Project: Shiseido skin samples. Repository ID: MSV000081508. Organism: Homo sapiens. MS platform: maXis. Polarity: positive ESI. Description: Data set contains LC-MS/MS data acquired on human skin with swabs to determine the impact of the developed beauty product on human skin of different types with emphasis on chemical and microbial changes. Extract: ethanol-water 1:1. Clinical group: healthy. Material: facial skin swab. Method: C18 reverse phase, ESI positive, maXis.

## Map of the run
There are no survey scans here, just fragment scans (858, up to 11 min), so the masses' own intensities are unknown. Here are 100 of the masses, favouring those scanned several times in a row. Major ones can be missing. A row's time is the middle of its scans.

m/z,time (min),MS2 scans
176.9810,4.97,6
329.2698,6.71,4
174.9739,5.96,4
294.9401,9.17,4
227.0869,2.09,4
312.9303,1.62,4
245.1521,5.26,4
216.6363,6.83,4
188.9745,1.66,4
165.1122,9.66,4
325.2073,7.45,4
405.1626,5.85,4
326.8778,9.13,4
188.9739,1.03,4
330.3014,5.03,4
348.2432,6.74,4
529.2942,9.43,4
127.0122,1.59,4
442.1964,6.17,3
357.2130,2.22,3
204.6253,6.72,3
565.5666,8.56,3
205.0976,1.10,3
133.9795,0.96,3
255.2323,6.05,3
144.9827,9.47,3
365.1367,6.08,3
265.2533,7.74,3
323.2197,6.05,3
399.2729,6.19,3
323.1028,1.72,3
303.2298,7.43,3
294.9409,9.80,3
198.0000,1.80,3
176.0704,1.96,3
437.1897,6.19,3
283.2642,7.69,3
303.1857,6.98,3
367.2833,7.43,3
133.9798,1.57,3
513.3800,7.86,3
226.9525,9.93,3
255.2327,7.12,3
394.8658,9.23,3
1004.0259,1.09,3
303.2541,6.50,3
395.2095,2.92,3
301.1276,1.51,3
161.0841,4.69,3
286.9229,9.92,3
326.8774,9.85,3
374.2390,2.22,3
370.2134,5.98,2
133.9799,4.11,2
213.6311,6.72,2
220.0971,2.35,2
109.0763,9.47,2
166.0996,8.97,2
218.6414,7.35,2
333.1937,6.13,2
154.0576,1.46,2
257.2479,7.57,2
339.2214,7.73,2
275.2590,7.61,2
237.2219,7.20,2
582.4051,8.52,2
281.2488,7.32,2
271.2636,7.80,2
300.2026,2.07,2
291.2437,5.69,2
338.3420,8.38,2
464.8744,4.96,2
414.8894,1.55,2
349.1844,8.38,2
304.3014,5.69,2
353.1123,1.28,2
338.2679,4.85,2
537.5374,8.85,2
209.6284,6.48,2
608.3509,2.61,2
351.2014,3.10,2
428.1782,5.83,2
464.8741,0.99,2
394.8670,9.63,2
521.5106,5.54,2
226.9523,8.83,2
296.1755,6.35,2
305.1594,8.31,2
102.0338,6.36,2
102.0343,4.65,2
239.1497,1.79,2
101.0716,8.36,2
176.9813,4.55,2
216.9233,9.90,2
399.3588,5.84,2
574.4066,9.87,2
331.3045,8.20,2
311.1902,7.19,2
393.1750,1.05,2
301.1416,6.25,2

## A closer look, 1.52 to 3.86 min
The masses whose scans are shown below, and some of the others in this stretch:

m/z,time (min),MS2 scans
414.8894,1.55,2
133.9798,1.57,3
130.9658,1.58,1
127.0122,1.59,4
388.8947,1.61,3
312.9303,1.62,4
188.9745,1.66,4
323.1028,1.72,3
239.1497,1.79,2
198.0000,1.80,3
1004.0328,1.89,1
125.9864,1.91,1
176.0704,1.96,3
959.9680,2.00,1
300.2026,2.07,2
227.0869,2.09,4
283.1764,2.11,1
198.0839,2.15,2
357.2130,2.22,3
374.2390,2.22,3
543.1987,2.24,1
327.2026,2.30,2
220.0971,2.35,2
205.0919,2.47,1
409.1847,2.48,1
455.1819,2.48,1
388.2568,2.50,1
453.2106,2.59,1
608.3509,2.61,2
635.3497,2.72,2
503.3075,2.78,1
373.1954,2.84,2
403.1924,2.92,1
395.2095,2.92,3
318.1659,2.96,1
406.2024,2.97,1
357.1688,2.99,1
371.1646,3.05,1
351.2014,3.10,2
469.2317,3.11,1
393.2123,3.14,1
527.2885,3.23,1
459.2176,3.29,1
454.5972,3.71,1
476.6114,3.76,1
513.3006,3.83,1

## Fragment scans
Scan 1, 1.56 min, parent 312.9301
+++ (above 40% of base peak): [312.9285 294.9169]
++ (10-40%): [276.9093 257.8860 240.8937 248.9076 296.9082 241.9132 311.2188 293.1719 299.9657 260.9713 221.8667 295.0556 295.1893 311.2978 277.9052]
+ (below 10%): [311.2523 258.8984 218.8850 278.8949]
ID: Likely inorganic or metal-containing ion. This scan alone may not settle the call. Confidence 0.77.

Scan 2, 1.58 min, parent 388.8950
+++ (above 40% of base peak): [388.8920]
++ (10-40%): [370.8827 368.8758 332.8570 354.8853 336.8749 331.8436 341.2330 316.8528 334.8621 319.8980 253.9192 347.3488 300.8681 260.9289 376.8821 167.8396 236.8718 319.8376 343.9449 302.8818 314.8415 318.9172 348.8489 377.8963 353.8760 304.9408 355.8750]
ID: Precursor loses H2O to 370.8827, 3 H2O to 334.8621.

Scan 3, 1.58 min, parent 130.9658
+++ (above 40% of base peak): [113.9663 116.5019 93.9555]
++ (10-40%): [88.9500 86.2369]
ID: Likely inorganic or metal-containing ion. This scan alone may not settle the call. Confidence 0.75.

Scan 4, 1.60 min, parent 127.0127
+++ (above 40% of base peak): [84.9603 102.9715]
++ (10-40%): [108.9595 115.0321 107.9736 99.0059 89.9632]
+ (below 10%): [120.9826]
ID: Likely inorganic or metal-containing ion. Confidence 0.80.

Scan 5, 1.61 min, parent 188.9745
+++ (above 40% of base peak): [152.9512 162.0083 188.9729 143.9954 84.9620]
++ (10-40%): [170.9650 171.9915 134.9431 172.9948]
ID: Likely inorganic or metal-containing ion. Confidence 0.80.

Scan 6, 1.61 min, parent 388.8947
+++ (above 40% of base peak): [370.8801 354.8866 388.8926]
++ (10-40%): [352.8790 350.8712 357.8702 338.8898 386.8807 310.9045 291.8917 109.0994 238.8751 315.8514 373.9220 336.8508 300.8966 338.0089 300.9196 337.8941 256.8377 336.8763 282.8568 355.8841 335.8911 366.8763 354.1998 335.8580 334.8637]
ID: Precursor loses 3 H2O to 334.8637.

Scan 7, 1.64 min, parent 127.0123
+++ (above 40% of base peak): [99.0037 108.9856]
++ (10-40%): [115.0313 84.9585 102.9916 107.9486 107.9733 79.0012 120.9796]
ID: Likely inorganic or metal-containing ion. This scan alone may not settle the call. Confidence 0.76.

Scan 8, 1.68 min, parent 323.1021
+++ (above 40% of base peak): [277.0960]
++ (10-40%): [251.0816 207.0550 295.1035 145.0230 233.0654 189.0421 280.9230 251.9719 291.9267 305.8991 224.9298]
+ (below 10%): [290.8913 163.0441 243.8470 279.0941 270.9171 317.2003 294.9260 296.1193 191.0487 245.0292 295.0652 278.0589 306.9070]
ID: Tentative composition C18H15N2O4+. This scan alone may not settle the call. Confidence 0.71.
Chance of each structure for C18H14N2O4 [M+H]+: CC(C(=O)O)N1C(=O)c2ccccc2N2C(=O)c3ccccc3C21 (in silico) (0.12); not listed (0.88)
Annotated peaks: 145.0230: C4H5N2O4+; 207.0550: C13H7N2O+; 251.0816: C15H11N2O2+; 277.0960: C17H13N2O2+

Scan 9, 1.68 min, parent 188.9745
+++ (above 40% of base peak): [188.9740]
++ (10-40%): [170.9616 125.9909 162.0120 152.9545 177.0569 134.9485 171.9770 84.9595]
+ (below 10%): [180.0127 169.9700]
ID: Likely inorganic or metal-containing ion. This scan alone may not settle the call. Confidence 0.78.

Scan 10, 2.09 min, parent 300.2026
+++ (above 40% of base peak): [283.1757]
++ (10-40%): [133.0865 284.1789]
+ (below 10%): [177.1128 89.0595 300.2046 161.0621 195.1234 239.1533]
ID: [M+NH4]+ of C12H26O7: Hexaethylene glycol, OCCOCCOCCOCCOCCOCCO. Confidence 0.96. Class: Organooxygen compounds.
Chance of each structure for C12H26O7 [M+NH4]+: Hexaethylene glycol, OCCOCCOCCOCCOCCOCCO (0.96); not listed (0.04)
Annotated peaks: 89.0595: C4H9O2+ (piece *CCOCCO); 133.0865: C6H13O3+ (piece *CCOCCOCCO); 283.1757: C12H27O7+; 300.2046: C12H30NO7+ (precursor)

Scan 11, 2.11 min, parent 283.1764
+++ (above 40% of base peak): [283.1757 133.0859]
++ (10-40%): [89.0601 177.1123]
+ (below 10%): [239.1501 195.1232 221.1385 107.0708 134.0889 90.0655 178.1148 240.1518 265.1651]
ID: Elutes with scan 10, and together they fit one molecule, C12H26O7, as [M+NH4]+ there and [M+H]+ here. Putatively Hexaethylene glycol (C12H26O7, [M+H]+): OCCOCCOCCOCCOCCOCCO. Compound class: Organooxygen compounds.
Annotated peaks: 89.0601: C4H9O2+ (piece *CCOCCO); 133.0859: C6H13O3+ (piece *CCOCCOCCO); 177.1123: C8H17O4+ (piece *CCOCCOCCOCCO); 195.1232: C8H19O5+ (piece *OCCOCCOCCOCCO); 239.1501: C10H23O6+; 283.1757: C12H27O7+ (precursor)

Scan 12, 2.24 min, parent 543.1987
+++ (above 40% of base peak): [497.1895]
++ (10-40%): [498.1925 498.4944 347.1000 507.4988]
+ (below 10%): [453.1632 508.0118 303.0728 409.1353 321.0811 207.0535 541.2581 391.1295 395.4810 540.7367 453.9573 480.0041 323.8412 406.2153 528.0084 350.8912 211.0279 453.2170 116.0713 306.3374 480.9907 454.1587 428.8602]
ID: Precursor loses CH2O2 to 497.1895. Tentative formulas, best first: C27H31N2O10+ 0.21.

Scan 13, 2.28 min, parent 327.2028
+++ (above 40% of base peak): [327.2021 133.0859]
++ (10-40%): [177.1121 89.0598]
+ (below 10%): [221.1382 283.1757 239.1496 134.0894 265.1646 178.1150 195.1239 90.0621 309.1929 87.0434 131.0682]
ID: [M+H]+ of C14H30O8: heptaethylene glycol, OCCOCCOCCOCCOCCOCCOCCO. Confidence 0.96. Class: Organooxygen compounds.
Chance of each structure for C14H30O8 [M+H]+: heptaethylene glycol, OCCOCCOCCOCCOCCOCCOCCO (0.96); not listed (0.04)
Annotated peaks: 89.0598: C4H9O2+ (piece *CCOCCO); 133.0859: C6H13O3+ (piece *CCOCCOCCO); 177.1121: C8H17O4+ (piece *CCOCCOCCOCCO); 221.1382: C10H21O5+ (piece *CCOCCOCCOCCOCCO); 239.1496: C10H23O6+ (piece *OCCOCCOCCOCCOCCO); 265.1646: C12H25O6+ (piece *CCOCCOCCOCCOCCOCCO); 283.1757: C12H27O7+; 327.2021: C14H31O8+ (precursor)

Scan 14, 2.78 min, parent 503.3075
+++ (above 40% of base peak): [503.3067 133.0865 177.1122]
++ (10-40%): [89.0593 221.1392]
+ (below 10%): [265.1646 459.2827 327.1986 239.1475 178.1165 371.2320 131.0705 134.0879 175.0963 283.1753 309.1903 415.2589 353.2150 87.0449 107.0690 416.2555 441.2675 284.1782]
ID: C22H46O12, [M+H]+: undecaethylene glycol or an isomer (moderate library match). OCCOCCOCCOCCOCCOCCOCCOCCOCCOCCOCCO. (Organic oxygen compounds / Organooxygen compounds).
Annotated peaks: 87.0449: C4H7O2+; 89.0593: C4H9O2+; 107.0690: C4H11O3+; 131.0705: C6H11O3+; 133.0865: C6H13O3+; 175.0963: C8H15O4+; 177.1122: C8H17O4+; 221.1392: C10H21O5+; 239.1475: C10H23O6+; 265.1646: C12H25O6+; 283.1753: C12H27O7+; 327.1986: C14H31O8+; 459.2827: C20H43O11+; 503.3067: C22H47O12+ (precursor)

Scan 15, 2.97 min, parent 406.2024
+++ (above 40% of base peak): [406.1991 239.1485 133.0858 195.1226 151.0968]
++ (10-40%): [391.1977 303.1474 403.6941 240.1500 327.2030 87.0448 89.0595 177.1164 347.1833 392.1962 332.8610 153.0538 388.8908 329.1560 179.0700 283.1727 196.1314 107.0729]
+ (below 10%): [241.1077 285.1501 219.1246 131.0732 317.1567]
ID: Small ions: 89.0595 C4H9O2+, 87.0448 C4H7O2+. Often a marker: 89.0595 (polyethylene glycol unit); isomers are possible.

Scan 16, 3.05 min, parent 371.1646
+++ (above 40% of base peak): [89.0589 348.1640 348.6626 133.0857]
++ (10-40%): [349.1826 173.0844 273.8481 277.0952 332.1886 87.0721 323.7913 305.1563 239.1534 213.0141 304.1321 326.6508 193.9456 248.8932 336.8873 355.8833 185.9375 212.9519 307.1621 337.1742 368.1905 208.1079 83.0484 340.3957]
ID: Precursor loses H2S to 337.1742. Small ions: 89.0589 C4H9O2+. Often a marker: 89.0589 (polyethylene glycol unit); isomers are possible.

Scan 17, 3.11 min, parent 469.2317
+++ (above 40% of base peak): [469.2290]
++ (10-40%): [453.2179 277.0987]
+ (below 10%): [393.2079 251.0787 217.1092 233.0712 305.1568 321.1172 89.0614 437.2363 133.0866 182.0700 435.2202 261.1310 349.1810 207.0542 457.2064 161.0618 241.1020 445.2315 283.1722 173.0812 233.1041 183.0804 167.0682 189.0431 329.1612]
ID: Tentative composition C22H29N8O4+. The call may need more than this one scan. Confidence 0.66.
Annotated peaks: 161.0618: C10H9O2+; 182.0700: C11H8N3+; 183.0804: C13H11O+; 217.1092: C11H13N4O+; 233.0712: C15H9N2O+; 233.1041: C11H13N4O2+; 261.1310: C8H17N6O4+; 277.0987: C17H13N2O2+; 329.1612: C17H21N4O3+; 349.1810: C19H21N6O+; 393.2079: C21H25N6O2+; 469.2290: C22H29N8O4+ (precursor)

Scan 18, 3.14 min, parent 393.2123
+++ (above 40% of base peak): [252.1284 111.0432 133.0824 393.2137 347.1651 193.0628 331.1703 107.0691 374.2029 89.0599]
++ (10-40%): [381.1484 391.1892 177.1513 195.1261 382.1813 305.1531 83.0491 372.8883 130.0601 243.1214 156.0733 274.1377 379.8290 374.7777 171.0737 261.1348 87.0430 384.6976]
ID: Small ions: 107.0691 C4H11O3+, 89.0599 C4H9O2+, 87.0430 C4H7O2+. Often a marker: 89.0599 (polyethylene glycol unit); isomers are possible.

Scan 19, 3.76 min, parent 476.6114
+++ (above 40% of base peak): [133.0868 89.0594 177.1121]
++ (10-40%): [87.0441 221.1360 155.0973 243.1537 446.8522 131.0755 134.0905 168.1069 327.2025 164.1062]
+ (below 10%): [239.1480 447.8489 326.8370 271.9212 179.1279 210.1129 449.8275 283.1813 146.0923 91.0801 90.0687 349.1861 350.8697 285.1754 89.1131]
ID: Small ions: 89.0594 C4H9O2+, 87.0441 C4H7O2+. Often a marker: 89.0594 (polyethylene glycol unit); isomers are possible.

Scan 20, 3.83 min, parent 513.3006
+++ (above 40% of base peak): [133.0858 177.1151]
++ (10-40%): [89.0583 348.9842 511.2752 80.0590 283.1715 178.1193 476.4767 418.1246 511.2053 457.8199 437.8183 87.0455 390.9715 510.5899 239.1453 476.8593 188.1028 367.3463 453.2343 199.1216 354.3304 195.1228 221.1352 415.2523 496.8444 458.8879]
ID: Small ions: 89.0583 C4H9O2+, 87.0455 C4H7O2+. Often a marker: 89.0583 (polyethylene glycol unit); isomers are possible.

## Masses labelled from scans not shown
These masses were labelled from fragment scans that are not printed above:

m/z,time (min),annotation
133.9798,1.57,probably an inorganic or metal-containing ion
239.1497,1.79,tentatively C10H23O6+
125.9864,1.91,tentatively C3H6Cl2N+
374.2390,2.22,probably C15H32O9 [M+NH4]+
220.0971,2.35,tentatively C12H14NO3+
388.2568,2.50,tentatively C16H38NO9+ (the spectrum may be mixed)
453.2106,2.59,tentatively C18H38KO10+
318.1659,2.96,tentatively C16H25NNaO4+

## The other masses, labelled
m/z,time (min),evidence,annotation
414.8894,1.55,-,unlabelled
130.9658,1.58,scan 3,probably an inorganic or metal-containing ion
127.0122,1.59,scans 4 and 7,probably an inorganic or metal-containing ion
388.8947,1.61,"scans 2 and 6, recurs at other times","unlabelled (perhaps background, or a peak's tail)"
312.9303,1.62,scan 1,probably an inorganic or metal-containing ion
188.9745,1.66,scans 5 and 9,probably an inorganic or metal-containing ion
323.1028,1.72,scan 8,tentatively C18H15N2O4+
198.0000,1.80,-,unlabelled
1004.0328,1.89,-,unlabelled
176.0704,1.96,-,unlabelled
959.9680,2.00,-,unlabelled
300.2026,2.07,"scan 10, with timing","probably [M+NH4]+ of the molecule that gives 283.1764 (putatively Hexaethylene glycol), usually a lab contaminant"
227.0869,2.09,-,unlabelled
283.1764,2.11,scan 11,"putatively Hexaethylene glycol, C12H26O7 [M+H]+, usually a lab contaminant"
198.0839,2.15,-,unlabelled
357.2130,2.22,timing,probably [M+H]+ of the molecule that gives 374.2390 (C15H32O9)
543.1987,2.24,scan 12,unlabelled
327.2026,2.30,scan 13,"heptaethylene glycol, C14H30O8 [M+H]+, usually a lab contaminant"
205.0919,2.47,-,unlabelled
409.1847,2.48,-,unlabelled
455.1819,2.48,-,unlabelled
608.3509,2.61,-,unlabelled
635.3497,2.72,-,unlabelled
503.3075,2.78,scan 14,"tentatively undecaethylene glycol or an isomer, C22H46O12 [M+H]+, usually a lab contaminant"
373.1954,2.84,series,"probably a PEG-type polymer or detergent, in a series 44.026 Da apart in neutral mass"
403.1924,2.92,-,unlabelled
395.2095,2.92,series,"probably a PEG-type polymer or detergent, in a series 44.026 Da apart in neutral mass"
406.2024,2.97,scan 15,unlabelled
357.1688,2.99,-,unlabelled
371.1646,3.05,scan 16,unlabelled
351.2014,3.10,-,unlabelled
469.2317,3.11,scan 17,tentatively C22H29N8O4+
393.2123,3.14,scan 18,unlabelled
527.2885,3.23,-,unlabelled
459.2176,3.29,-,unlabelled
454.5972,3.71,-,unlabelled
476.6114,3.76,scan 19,unlabelled
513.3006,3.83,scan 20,unlabelled

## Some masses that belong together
- At 2.11 min, 2 masses probably come from one molecule, putatively Hexaethylene glycol (C12H26O7), usually a lab contaminant: 283.1764 [M+H]+ and 300.2026 [M+NH4]+.
- At 2.22 min, 2 masses probably come from one molecule, C15H32O9: 374.2390 [M+NH4]+ and 357.2130 [M+H]+.